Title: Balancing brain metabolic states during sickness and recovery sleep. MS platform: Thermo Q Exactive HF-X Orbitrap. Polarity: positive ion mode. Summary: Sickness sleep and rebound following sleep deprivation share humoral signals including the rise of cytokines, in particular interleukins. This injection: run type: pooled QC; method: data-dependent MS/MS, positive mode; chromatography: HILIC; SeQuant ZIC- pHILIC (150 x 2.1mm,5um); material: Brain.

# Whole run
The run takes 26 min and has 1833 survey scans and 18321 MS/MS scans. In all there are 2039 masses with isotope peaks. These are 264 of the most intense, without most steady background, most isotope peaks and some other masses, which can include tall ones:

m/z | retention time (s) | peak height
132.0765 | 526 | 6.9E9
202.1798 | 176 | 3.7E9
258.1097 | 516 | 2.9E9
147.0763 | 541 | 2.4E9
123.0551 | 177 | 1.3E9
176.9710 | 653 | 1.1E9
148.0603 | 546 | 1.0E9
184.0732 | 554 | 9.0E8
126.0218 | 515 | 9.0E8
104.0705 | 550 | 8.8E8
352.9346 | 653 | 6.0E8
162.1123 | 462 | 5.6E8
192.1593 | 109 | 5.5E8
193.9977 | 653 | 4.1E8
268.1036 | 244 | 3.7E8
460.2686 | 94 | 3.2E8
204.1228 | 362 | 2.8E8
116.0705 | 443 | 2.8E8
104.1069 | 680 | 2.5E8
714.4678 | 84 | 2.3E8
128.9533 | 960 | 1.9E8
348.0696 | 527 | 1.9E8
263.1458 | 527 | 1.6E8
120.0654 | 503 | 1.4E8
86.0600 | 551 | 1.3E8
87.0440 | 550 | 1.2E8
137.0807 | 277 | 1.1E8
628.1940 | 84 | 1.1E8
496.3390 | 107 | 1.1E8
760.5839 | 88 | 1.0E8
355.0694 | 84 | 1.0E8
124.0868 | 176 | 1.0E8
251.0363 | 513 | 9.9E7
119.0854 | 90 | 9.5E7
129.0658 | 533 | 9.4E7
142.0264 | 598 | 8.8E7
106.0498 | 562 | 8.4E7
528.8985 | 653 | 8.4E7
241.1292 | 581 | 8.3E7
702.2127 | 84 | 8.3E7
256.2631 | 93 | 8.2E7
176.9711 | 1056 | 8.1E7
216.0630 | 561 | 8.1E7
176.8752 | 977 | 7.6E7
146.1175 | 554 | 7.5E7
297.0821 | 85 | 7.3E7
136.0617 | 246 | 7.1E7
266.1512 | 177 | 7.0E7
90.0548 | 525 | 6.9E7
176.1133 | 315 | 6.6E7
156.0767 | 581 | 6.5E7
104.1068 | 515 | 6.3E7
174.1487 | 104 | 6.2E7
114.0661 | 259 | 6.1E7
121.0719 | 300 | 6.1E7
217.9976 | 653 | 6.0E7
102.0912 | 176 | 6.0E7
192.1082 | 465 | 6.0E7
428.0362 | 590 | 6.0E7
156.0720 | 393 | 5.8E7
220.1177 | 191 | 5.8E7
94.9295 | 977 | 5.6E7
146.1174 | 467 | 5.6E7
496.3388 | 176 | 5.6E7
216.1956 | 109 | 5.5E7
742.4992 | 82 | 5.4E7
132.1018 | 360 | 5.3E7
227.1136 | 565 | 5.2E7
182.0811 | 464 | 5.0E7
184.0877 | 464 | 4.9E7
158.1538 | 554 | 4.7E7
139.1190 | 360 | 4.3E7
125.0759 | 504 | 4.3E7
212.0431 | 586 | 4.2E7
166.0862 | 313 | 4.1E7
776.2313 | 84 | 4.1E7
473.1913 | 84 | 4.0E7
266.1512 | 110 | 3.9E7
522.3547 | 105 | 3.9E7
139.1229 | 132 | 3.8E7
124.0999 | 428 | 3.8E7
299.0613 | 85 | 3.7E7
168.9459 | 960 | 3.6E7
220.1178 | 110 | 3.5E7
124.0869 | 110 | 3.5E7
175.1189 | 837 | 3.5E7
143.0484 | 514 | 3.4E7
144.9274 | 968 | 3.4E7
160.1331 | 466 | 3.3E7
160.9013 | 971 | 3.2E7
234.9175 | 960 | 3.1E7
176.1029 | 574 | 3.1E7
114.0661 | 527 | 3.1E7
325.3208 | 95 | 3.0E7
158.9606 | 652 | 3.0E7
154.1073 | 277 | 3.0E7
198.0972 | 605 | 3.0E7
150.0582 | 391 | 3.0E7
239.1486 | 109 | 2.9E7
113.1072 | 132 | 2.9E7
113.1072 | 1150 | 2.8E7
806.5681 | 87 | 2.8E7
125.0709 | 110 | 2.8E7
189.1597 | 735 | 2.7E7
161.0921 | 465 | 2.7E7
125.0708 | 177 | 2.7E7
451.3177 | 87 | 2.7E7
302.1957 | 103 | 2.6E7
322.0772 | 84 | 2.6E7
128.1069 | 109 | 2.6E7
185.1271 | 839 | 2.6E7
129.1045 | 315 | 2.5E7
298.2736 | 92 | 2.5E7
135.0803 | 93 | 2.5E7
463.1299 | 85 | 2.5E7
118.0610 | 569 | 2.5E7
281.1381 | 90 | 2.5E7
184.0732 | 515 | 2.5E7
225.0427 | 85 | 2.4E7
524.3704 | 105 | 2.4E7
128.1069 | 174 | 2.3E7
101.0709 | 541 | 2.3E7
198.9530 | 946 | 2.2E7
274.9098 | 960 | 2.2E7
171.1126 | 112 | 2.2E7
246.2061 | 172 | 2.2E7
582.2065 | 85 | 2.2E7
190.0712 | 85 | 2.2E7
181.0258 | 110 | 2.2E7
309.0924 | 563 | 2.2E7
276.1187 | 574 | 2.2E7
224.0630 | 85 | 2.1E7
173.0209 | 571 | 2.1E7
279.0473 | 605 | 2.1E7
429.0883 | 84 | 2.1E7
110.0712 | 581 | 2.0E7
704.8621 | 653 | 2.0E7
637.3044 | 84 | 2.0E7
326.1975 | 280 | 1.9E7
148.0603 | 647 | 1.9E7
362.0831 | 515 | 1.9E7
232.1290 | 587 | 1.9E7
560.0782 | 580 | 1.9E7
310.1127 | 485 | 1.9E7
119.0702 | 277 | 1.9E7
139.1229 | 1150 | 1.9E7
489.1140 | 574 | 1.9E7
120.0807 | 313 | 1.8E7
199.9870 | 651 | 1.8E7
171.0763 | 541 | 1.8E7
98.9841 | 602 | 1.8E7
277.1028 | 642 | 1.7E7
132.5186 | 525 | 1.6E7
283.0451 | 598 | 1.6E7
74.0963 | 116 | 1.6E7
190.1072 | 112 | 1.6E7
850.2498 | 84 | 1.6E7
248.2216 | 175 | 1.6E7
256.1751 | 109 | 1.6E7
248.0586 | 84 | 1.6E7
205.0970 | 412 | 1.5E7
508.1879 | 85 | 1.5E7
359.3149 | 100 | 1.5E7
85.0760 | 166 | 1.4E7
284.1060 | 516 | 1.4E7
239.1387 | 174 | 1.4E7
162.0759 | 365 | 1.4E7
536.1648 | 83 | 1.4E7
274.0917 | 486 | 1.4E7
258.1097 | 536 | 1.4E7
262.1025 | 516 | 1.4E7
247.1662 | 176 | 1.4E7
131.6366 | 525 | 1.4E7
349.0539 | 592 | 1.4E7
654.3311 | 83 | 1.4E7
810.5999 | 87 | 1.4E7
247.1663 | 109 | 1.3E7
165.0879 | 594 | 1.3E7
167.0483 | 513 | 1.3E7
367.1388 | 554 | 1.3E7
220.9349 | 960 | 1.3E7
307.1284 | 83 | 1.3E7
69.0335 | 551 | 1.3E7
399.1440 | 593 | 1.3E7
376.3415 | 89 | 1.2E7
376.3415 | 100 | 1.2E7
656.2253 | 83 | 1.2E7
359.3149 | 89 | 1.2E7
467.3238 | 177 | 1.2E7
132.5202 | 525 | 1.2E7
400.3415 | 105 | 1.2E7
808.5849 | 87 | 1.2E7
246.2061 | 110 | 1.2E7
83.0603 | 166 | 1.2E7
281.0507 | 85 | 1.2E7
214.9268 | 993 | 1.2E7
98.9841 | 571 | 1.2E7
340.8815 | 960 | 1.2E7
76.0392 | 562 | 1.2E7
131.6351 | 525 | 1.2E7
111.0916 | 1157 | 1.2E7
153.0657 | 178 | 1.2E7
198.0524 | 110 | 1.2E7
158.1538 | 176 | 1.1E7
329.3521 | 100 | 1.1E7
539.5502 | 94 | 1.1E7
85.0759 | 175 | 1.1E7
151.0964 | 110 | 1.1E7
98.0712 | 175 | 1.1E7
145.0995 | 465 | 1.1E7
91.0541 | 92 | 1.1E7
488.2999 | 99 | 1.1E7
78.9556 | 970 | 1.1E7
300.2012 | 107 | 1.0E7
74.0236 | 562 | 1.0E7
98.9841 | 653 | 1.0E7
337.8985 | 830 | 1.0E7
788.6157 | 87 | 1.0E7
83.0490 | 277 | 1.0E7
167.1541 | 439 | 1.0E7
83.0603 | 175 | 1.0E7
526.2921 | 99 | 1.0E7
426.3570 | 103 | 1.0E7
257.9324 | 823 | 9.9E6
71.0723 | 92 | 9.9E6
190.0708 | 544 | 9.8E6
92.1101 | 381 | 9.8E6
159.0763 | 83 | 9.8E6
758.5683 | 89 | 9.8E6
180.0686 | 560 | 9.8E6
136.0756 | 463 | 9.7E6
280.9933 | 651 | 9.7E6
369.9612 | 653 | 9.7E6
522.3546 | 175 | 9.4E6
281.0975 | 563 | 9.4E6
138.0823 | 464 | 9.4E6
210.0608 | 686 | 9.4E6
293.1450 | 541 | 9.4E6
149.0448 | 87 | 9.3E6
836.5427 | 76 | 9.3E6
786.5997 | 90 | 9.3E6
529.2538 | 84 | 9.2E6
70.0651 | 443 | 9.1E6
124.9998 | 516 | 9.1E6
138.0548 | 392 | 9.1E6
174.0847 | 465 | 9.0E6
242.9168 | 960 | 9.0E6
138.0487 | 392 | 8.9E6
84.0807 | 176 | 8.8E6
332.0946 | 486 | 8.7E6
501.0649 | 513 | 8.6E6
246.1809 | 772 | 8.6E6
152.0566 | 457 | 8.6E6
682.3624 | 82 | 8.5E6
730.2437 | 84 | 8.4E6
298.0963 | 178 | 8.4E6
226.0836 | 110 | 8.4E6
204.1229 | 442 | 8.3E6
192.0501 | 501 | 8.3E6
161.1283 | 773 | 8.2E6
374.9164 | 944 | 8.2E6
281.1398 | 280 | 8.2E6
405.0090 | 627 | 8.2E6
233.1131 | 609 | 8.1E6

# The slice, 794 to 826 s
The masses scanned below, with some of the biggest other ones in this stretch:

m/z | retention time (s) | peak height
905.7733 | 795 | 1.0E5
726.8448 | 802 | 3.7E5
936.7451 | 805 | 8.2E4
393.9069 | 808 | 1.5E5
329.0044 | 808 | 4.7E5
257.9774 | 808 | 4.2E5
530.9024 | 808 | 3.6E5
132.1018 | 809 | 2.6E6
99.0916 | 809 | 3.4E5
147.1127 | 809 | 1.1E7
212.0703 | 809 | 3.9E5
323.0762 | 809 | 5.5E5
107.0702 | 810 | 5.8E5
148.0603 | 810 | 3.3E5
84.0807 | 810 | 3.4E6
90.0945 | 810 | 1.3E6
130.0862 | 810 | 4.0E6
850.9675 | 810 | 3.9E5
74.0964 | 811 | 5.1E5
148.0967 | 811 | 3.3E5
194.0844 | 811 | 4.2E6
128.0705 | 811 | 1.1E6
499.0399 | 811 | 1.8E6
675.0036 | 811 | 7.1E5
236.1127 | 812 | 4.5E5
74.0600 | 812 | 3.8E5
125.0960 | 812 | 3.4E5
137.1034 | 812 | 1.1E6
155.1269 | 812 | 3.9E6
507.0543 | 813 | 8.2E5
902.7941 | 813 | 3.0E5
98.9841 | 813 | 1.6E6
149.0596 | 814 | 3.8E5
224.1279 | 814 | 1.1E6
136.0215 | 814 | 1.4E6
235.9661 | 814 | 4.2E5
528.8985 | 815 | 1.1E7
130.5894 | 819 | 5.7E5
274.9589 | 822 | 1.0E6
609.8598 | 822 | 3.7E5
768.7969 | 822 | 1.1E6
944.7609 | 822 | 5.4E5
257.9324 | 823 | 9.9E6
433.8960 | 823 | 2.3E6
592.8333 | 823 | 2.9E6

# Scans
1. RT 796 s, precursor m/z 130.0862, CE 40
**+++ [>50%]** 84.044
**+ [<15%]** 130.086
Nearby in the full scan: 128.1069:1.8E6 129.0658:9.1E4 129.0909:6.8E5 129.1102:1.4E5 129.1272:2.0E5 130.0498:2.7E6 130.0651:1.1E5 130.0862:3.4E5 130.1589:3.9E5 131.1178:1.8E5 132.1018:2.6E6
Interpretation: Ion formula C6H12NO2+; adduct and structure open. Confidence 1.00.
Fragment ions: 84.044 C4H6NO+ (C2H6O lost); 130.086 C6H12NO2+ (precursor)

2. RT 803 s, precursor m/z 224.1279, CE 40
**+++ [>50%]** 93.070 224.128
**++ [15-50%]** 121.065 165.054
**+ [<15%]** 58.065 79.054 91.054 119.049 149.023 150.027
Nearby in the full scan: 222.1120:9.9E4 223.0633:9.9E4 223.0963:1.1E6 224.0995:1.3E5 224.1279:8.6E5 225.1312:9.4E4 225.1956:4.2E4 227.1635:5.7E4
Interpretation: Ion formula C12H18NO3+; adduct and structure open. Confidence 1.00.
Fragment ions: 58.065 C3H8N+; 79.054 C6H7+; 91.054 C7H7+; 93.070 C7H9+; 119.049 C8H7O+; 121.065 C8H9O+; 165.054 C9H9O3+ (C3H9N lost); 224.128 C12H18NO3+ (precursor)
Possible structures for C12H18NO3 [M]+ (probability): tyrosine betaine, C[N+](C)(C)C(Cc1ccc(O)cc1)C(=O)O (0.10); C[N+](C)(C)CC(OC(=O)O)c1ccccc1 (in silico) (0.05); none of these (0.85)

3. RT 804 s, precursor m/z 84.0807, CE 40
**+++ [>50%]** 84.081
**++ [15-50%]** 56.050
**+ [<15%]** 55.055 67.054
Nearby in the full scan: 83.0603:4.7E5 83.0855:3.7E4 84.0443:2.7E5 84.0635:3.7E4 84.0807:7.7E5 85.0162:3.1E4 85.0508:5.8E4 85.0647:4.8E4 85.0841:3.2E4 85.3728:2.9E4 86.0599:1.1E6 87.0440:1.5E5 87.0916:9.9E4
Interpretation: Ion formula C5H10N+; adduct and structure open. May be an in-source fragment. Confidence 1.00.
Fragment ions: 55.055 C4H7+ (CH3N lost); 56.050 C3H6N+ (C2H4 lost); 67.054 C5H7+ (NH3 lost); 84.081 C5H10N+ (precursor)

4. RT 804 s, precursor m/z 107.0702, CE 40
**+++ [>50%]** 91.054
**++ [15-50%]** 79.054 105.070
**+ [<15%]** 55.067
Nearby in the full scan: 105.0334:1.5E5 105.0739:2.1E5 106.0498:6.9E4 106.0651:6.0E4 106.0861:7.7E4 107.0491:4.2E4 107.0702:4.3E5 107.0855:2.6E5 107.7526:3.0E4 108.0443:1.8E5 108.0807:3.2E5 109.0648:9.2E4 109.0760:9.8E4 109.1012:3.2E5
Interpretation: C4H11O3+; most likely C4H10O3 as [M+H]+. No structure assigned. Much of the strong signal is not assigned to this ion.

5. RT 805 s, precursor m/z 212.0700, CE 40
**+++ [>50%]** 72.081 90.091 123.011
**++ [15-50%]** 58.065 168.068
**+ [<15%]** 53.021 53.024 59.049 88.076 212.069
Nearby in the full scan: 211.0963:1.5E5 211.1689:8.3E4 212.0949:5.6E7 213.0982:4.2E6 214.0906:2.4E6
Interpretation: Fragments with one fitting formula: 90.091 C4H12NO+, 88.076 C4H10NO+, 72.081 C4H10N+, 59.049 C3H7O+, 58.065 C3H8N+. No formula scored well. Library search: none. The spectrum may be mixed.

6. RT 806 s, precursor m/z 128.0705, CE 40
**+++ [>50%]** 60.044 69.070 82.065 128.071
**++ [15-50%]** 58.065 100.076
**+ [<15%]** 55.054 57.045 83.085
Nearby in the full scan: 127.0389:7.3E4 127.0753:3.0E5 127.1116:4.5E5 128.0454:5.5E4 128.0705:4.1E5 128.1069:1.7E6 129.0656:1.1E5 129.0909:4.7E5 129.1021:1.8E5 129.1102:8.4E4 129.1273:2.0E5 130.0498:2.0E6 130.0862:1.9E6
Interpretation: Ion formula C6H10NO2+; adduct and structure open. Confidence 0.99.
Fragment ions: 55.054 C4H7+ (C2H3NO2 lost); 58.065 C3H8N+ (C3H2O2 lost); 60.044 C2H6NO+ (C4H4O lost); 69.070 C5H9+ (CHNO2 lost); 82.065 C5H8N+ (CH2O2 lost); 100.076 C5H10NO+ (CO lost); 128.071 C6H10NO2+ (precursor)

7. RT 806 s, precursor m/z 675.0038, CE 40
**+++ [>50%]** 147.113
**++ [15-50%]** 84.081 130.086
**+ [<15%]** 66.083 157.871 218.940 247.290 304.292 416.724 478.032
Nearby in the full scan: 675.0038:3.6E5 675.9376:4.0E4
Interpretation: Fragments with one fitting formula: 147.113 C6H15N2O2+, 130.086 C6H12NO2+, 84.081 C5H10N+. Possible markers: 84.081 (lysine or pipecolate immonium). No formula scored well. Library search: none.

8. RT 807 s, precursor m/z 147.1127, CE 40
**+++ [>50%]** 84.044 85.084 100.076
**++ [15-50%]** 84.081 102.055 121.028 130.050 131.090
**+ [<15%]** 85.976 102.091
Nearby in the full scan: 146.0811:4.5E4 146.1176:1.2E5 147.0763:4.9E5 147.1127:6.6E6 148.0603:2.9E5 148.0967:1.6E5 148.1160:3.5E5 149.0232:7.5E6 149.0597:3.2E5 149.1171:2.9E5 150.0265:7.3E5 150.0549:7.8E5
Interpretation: Ion formula C6H15N2O2+; adduct and structure open. Confidence 1.00.
Fragment ions: 84.044 C4H6NO+; 84.081 C5H10N+ (CH5NO2 lost); 100.076 C5H10NO+ (CH5NO lost); 102.055 C4H8NO2+ (C2H7N lost); 102.091 C5H12NO+ (CH3NO lost)

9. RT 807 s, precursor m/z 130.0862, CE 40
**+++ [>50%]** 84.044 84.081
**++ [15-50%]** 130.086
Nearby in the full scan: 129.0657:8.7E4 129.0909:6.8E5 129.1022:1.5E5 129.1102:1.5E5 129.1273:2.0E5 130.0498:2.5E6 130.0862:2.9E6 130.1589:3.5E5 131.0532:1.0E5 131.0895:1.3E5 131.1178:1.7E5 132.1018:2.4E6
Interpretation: Ion formula C6H12NO2+; adduct and structure open. Confidence 1.00. Class: Carboxylic acids and derivatives.
Fragment ions: 84.044 C4H6NO+ (C2H6O lost); 84.081 C5H10N+ (CH2O2 lost); 130.086 C6H12NO2+ (precursor)

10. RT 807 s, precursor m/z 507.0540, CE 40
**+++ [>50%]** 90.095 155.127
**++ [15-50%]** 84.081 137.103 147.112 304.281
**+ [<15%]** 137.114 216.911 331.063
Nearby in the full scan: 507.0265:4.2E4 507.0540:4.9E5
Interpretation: Fragments with one fitting formula: 147.112 C6H15N2O2+, 84.081 C5H10N+. Possible markers: 84.081 (lysine or pipecolate immonium). No formula scored well. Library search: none.

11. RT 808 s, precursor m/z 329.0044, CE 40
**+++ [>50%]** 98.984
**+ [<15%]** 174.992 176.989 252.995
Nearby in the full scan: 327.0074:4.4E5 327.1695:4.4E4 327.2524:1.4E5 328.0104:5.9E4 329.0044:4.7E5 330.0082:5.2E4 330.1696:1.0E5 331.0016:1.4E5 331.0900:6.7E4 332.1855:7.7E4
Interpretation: Best ion formula, uncertain: C9H19Cl3O4P+. The selected precursor is its M+2 isotope peak. Confidence 0.78.

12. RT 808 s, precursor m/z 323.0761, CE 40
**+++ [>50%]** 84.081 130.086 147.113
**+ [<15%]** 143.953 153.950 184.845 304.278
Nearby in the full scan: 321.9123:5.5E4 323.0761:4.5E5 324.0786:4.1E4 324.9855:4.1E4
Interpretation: Fragments with one fitting formula: 147.113 C6H15N2O2+, 130.086 C6H12NO2+, 84.081 C5H10N+. Possible markers: 84.081 (lysine or pipecolate immonium). No formula scored well. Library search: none.

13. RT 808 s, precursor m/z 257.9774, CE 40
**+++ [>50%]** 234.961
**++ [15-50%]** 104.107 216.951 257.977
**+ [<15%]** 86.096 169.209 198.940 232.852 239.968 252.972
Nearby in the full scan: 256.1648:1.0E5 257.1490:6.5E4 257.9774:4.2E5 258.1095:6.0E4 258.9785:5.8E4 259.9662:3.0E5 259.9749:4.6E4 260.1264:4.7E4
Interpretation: Reads as inorganic or metal-containing ion. Confidence 0.80.

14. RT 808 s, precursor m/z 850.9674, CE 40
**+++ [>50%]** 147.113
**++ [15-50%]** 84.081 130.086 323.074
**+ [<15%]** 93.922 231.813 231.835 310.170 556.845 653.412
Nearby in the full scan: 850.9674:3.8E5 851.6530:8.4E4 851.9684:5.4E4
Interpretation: Fragments with one fitting formula: 147.113 C6H15N2O2+, 130.086 C6H12NO2+, 84.081 C5H10N+. Possible markers: 84.081 (lysine or pipecolate immonium). No formula scored well. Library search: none.

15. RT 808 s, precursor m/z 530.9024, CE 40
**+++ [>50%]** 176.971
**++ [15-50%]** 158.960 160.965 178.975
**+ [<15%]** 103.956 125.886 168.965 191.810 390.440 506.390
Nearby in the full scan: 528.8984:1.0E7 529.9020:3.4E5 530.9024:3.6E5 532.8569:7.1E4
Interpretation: Reads as inorganic or metal-containing ion. Confidence 0.80.

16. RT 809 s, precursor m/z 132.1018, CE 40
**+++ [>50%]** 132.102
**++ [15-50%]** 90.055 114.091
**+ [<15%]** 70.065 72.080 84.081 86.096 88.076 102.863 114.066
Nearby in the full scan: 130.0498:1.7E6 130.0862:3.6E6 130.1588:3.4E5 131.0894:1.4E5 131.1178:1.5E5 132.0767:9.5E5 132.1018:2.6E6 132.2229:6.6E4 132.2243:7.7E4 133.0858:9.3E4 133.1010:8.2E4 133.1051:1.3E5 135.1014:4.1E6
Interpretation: Tentatively 4-(2-Hydroxyethyl)morpholine, OCCN1CCOCC1 or a related isomer (C6H13NO2, [M+H]+). Confidence 0.53.
Fragment ions: 70.065 C4H8N+ (C2H6O2 lost); 72.080 C4H10N+ (C2H4O2 lost); 84.081 C5H10N+ (CH4O2 lost); 86.096 C5H12N+ (CH2O2 lost); 88.076 C4H10NO+ (C2H4O lost); 90.055 C3H8NO2+ (C3H6 lost); 114.091 C6H12NO+ (H2O lost); 132.102 C6H14NO2+ (precursor)

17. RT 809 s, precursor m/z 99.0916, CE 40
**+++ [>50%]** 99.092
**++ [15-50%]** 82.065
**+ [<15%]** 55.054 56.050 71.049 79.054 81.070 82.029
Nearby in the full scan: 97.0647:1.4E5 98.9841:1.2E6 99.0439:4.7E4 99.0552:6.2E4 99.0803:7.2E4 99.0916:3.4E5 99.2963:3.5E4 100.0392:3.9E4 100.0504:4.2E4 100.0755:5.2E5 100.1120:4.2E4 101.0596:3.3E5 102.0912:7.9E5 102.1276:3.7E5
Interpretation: Best ion formula, uncertain: C5H11N2+. The call may need more than this one scan. Confidence 0.84. The spectrum may be mixed.
Fragment ions: 55.054 C4H7+ (CH4N2 lost); 56.050 C3H6N+ (C2H5N lost); 82.065 C5H8N+ (NH3 lost); 99.092 C5H11N2+ (precursor)
Possible structures for C5H10N2 [M+H]+ (probability): 5-aminopentanenitrile, N#CCCCCN (0.31); none of these (0.69)

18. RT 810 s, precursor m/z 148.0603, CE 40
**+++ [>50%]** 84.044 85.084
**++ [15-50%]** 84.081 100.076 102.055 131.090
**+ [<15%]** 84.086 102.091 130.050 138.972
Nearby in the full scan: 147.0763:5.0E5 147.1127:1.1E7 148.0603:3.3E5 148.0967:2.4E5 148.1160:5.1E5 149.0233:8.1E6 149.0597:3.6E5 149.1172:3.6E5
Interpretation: Ion formula C5H10NO4+; adduct and structure open. The spectrum may be mixed.

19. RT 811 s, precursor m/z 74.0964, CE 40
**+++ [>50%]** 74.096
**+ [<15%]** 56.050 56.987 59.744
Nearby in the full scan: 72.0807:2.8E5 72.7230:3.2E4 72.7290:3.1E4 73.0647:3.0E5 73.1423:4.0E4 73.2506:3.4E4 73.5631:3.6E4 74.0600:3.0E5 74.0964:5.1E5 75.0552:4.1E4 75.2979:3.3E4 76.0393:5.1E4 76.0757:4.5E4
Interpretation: Best ion formula, uncertain: C4H12N+. This scan alone may not settle the call.

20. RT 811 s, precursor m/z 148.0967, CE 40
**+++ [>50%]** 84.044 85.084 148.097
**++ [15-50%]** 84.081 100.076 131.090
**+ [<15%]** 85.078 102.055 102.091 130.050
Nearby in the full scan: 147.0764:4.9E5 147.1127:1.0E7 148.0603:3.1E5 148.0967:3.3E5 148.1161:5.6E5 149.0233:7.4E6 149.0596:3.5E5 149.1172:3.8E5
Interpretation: Ion formula C6H14NO3+; adduct and structure open. Another ion of the same compound would help confirm this. The spectrum may be mixed.

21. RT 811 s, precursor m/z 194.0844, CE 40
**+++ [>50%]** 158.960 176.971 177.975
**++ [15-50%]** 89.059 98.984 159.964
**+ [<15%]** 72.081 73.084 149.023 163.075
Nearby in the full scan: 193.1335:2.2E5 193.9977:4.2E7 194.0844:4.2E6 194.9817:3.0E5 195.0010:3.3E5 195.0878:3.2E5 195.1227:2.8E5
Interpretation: Ion formula C7H16NO3S+; adduct and structure open. Another ion of the same compound would help confirm this. Much of the strong signal is not assigned to this ion. The spectrum may be mixed.

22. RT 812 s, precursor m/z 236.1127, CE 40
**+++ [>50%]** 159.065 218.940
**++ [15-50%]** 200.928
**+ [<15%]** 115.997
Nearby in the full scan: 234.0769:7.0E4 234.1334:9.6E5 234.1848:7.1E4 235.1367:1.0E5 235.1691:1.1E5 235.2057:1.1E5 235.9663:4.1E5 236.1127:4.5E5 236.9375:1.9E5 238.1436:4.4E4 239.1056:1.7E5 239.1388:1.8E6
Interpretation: [M+NH4]+ of C9H14O6; probably triacetin, CC(=O)OCC(COC(C)=O)OC(C)=O or a near isomer. Confidence 0.84.
Fragment ions: 159.065 C7H11O4+ (C2H7NO2 lost)
Possible structures for C9H14O6 [M+NH4]+ (probability): triacetin, CC(=O)OCC(COC(C)=O)OC(C)=O (0.40); 1,1-diacetyloxypropan-2-yl acetate, CC(=O)OC(C)C(OC(C)=O)OC(C)=O (0.07); none of these (0.53)

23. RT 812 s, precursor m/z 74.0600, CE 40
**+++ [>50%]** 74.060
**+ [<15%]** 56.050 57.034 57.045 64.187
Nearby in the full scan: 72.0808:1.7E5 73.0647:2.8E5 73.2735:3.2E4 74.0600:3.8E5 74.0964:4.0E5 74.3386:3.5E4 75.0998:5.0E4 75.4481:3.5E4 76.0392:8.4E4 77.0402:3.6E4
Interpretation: C3H8NO+; most likely C3H7NO as [M+H]+. No structure assigned. Confidence 0.89. The spectrum may be mixed.
Fragment ions: 56.050 C3H6N+ (H2O lost); 57.034 C3H5O+ (NH3 lost); 74.060 C3H8NO+ (precursor)
Possible structures for C3H7NO [M+H]+ (probability): Aminoacetone, CC(=O)CN (0.51); none of these (0.49)

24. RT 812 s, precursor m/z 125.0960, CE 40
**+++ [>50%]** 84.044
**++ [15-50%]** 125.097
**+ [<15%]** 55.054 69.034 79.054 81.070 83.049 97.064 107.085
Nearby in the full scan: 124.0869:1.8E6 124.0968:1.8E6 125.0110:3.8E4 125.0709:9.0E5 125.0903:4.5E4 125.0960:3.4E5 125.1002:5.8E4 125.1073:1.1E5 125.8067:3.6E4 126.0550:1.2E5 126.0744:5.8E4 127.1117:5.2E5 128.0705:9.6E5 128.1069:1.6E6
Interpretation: Best ion formula, uncertain: C8H13O+. The spectrum may be mixed.

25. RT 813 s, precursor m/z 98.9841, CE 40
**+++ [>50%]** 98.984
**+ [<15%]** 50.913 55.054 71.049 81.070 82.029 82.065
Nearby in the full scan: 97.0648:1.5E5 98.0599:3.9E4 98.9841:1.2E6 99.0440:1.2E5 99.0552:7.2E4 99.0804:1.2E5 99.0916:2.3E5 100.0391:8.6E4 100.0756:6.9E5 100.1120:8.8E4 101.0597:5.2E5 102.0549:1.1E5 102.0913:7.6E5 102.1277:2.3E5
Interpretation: Best ion formula, uncertain: H4O4P+. May be an in-source fragment.

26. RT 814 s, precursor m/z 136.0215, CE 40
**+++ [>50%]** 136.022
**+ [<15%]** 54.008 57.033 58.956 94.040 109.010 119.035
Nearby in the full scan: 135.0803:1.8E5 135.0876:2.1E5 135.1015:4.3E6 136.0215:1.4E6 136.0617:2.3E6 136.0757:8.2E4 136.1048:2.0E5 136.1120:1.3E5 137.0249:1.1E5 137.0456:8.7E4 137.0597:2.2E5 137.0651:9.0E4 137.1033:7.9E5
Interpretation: Best ion formula, uncertain: C7H6NS+. The spectrum may be mixed.

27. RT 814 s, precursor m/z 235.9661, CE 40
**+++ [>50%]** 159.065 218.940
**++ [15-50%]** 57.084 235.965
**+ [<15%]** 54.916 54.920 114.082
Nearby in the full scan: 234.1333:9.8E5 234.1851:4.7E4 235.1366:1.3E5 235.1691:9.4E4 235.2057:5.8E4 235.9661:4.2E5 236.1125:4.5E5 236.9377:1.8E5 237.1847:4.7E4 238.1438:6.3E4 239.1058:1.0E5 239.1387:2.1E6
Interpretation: Precursor loses NH3 to 218.940. No formula scored well. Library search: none. The spectrum may be mixed.

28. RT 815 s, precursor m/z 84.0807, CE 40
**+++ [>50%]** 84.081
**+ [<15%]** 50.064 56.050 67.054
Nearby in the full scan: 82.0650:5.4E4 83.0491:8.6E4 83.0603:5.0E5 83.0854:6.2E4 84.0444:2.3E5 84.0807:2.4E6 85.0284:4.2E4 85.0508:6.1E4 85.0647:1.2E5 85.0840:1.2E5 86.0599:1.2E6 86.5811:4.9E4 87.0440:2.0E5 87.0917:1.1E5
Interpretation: Comes out with scan 8, whose fragments include this mass, so it may be a piece broken off in the ion source. Without that clue: Ion formula C5H10N+; adduct and structure open. May be an in-source fragment. Confidence 0.99.
Fragment ions: 56.050 C3H6N+ (C2H4 lost); 67.054 C5H7+ (NH3 lost); 84.081 C5H10N+ (precursor)

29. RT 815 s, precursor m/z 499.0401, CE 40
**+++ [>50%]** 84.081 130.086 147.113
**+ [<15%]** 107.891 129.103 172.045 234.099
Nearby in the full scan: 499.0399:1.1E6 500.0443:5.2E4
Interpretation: Fragments with one fitting formula: 147.113 C6H15N2O2+, 130.086 C6H12NO2+, 84.081 C5H10N+. Possible markers: 84.081 (lysine or pipecolate immonium). No formula scored well. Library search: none.

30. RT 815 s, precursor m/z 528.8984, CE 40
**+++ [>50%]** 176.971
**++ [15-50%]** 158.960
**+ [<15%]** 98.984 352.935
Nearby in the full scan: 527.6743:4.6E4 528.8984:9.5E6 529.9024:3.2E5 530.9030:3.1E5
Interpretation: Reads as inorganic or metal-containing ion. Confidence 0.80.

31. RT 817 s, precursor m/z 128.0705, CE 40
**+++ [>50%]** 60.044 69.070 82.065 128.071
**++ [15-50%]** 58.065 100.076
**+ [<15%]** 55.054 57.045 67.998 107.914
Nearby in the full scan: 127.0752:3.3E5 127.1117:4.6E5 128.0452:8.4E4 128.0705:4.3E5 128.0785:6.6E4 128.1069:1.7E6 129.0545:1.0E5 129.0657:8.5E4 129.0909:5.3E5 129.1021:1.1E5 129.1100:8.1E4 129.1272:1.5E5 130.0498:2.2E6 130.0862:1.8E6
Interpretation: Ion formula C6H10NO2+; adduct and structure open. Confidence 0.99.
Fragment ions: 55.054 C4H7+ (C2H3NO2 lost); 58.065 C3H8N+ (C3H2O2 lost); 60.044 C2H6NO+ (C4H4O lost); 69.070 C5H9+ (CHNO2 lost); 82.065 C5H8N+ (CH2O2 lost); 100.076 C5H10NO+ (CO lost); 128.071 C6H10NO2+ (precursor)

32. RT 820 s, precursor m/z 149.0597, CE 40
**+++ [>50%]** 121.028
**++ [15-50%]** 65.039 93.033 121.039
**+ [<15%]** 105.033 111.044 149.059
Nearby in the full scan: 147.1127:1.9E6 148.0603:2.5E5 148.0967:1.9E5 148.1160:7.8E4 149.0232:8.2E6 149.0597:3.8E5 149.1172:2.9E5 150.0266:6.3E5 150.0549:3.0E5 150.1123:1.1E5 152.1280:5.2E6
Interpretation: Ion formula C9H9O2+; adduct and structure open. Confidence 1.00.
Fragment ions: 65.039 C5H5+ (C4H4O2 lost); 93.033 C6H5O+ (C3H4O lost); 105.033 C7H5O+ (C2H4O lost); 111.044 C6H7O2+ (C3H2 lost); 121.028 C7H5O2+ (C2H4 lost); 149.059 C9H9O2+ (precursor)
Possible structures for C9H10O3 [M+H-H2O]+ (probability): Ethyl salicylate, CCOC(=O)c1ccccc1O (0.20); 2-Ethoxybenzoic acid, CCOc1ccccc1C(=O)O (0.03); none of these (0.77)

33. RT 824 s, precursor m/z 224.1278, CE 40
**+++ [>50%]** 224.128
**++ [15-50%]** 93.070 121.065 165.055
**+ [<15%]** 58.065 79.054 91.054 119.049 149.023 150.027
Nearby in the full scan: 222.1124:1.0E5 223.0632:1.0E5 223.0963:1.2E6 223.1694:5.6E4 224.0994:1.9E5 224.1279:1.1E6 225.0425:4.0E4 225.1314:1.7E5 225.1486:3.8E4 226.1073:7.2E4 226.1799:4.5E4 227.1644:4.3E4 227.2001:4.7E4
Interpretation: Ion formula C12H18NO3+; adduct and structure open. Confidence 1.00.
Fragment ions: 58.065 C3H8N+; 79.054 C6H7+; 91.054 C7H7+; 93.070 C7H9+; 119.049 C8H7O+; 121.065 C8H9O+; 165.055 C9H9O3+ (C3H9N lost); 224.128 C12H18NO3+ (precursor)
Possible structures for C12H18NO3 [M]+ (probability): tyrosine betaine, C[N+](C)(C)C(Cc1ccc(O)cc1)C(=O)O (0.10); C[N+](C)(C)CC(OC(=O)O)c1ccccc1 (in silico) (0.05); none of these (0.85)

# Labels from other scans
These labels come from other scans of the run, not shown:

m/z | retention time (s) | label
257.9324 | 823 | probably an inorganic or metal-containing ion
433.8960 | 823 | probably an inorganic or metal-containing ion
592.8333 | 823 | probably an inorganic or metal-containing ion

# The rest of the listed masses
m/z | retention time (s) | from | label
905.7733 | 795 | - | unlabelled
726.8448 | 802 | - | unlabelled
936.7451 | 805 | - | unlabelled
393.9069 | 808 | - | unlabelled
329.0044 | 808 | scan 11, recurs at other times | perhaps an isotope peak of C9H19Cl3O4P+ (perhaps background, or a peak's tail)
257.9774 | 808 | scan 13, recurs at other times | probably an inorganic or metal-containing ion (perhaps background, or a peak's tail)
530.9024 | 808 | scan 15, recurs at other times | probably an inorganic or metal-containing ion (perhaps background, or a peak's tail)
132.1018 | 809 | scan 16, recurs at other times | tentatively 4-(2-Hydroxyethyl)morpholine or an isomer, C6H13NO2 [M+H]+, usually a lab contaminant (perhaps background, or a peak's tail)
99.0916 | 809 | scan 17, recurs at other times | tentatively C5H11N2+ (the spectrum may be mixed) (perhaps background, or a peak's tail)
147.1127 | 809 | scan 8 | C6H15N2O2+
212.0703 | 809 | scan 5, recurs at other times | unlabelled (perhaps background, or a peak's tail)
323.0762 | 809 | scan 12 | unlabelled
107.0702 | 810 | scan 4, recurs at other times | probably C4H10O3 [M+H]+ (the spectrum may be mixed) (perhaps background, or a peak's tail)
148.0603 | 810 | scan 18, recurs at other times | probably C5H10NO4+ (the spectrum may be mixed) (perhaps background, or a peak's tail)
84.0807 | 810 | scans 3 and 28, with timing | C5H10N+, probably an in-source fragment of the molecule that gives 147.1127 (C6H15N2O2+)
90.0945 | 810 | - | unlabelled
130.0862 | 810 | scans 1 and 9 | C6H12NO2+
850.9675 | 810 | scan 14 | unlabelled
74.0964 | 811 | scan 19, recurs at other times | tentatively C4H12N+ (perhaps background, or a peak's tail)
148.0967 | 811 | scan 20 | probably C6H14NO3+ (the spectrum may be mixed)
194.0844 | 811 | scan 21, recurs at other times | probably C7H16NO3S+ (the spectrum may be mixed) (perhaps background, or a peak's tail)
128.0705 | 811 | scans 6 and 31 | C6H10NO2+
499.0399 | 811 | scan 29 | unlabelled
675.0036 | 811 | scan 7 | unlabelled
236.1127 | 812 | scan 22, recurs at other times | likely triacetin or an isomer, C9H14O6 [M+NH4]+ (perhaps background, or a peak's tail)
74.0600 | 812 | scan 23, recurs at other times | probably C3H7NO [M+H]+ (the spectrum may be mixed) (perhaps background, or a peak's tail)
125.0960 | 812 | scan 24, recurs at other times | tentatively C8H13O+ (the spectrum may be mixed) (perhaps background, or a peak's tail)
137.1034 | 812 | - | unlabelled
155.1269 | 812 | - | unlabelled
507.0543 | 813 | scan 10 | unlabelled
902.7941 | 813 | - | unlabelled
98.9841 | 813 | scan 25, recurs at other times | tentatively H4O4P+ (perhaps background, or a peak's tail)
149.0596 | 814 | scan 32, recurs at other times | C9H9O2+ (perhaps background, or a peak's tail)
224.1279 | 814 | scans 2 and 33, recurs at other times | C12H18NO3+ (perhaps background, or a peak's tail)
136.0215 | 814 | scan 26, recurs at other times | tentatively C7H6NS+ (the spectrum may be mixed) (perhaps background, or a peak's tail)
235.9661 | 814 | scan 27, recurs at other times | unlabelled (perhaps background, or a peak's tail)
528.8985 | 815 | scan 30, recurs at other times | probably an inorganic or metal-containing ion (perhaps background, or a peak's tail)
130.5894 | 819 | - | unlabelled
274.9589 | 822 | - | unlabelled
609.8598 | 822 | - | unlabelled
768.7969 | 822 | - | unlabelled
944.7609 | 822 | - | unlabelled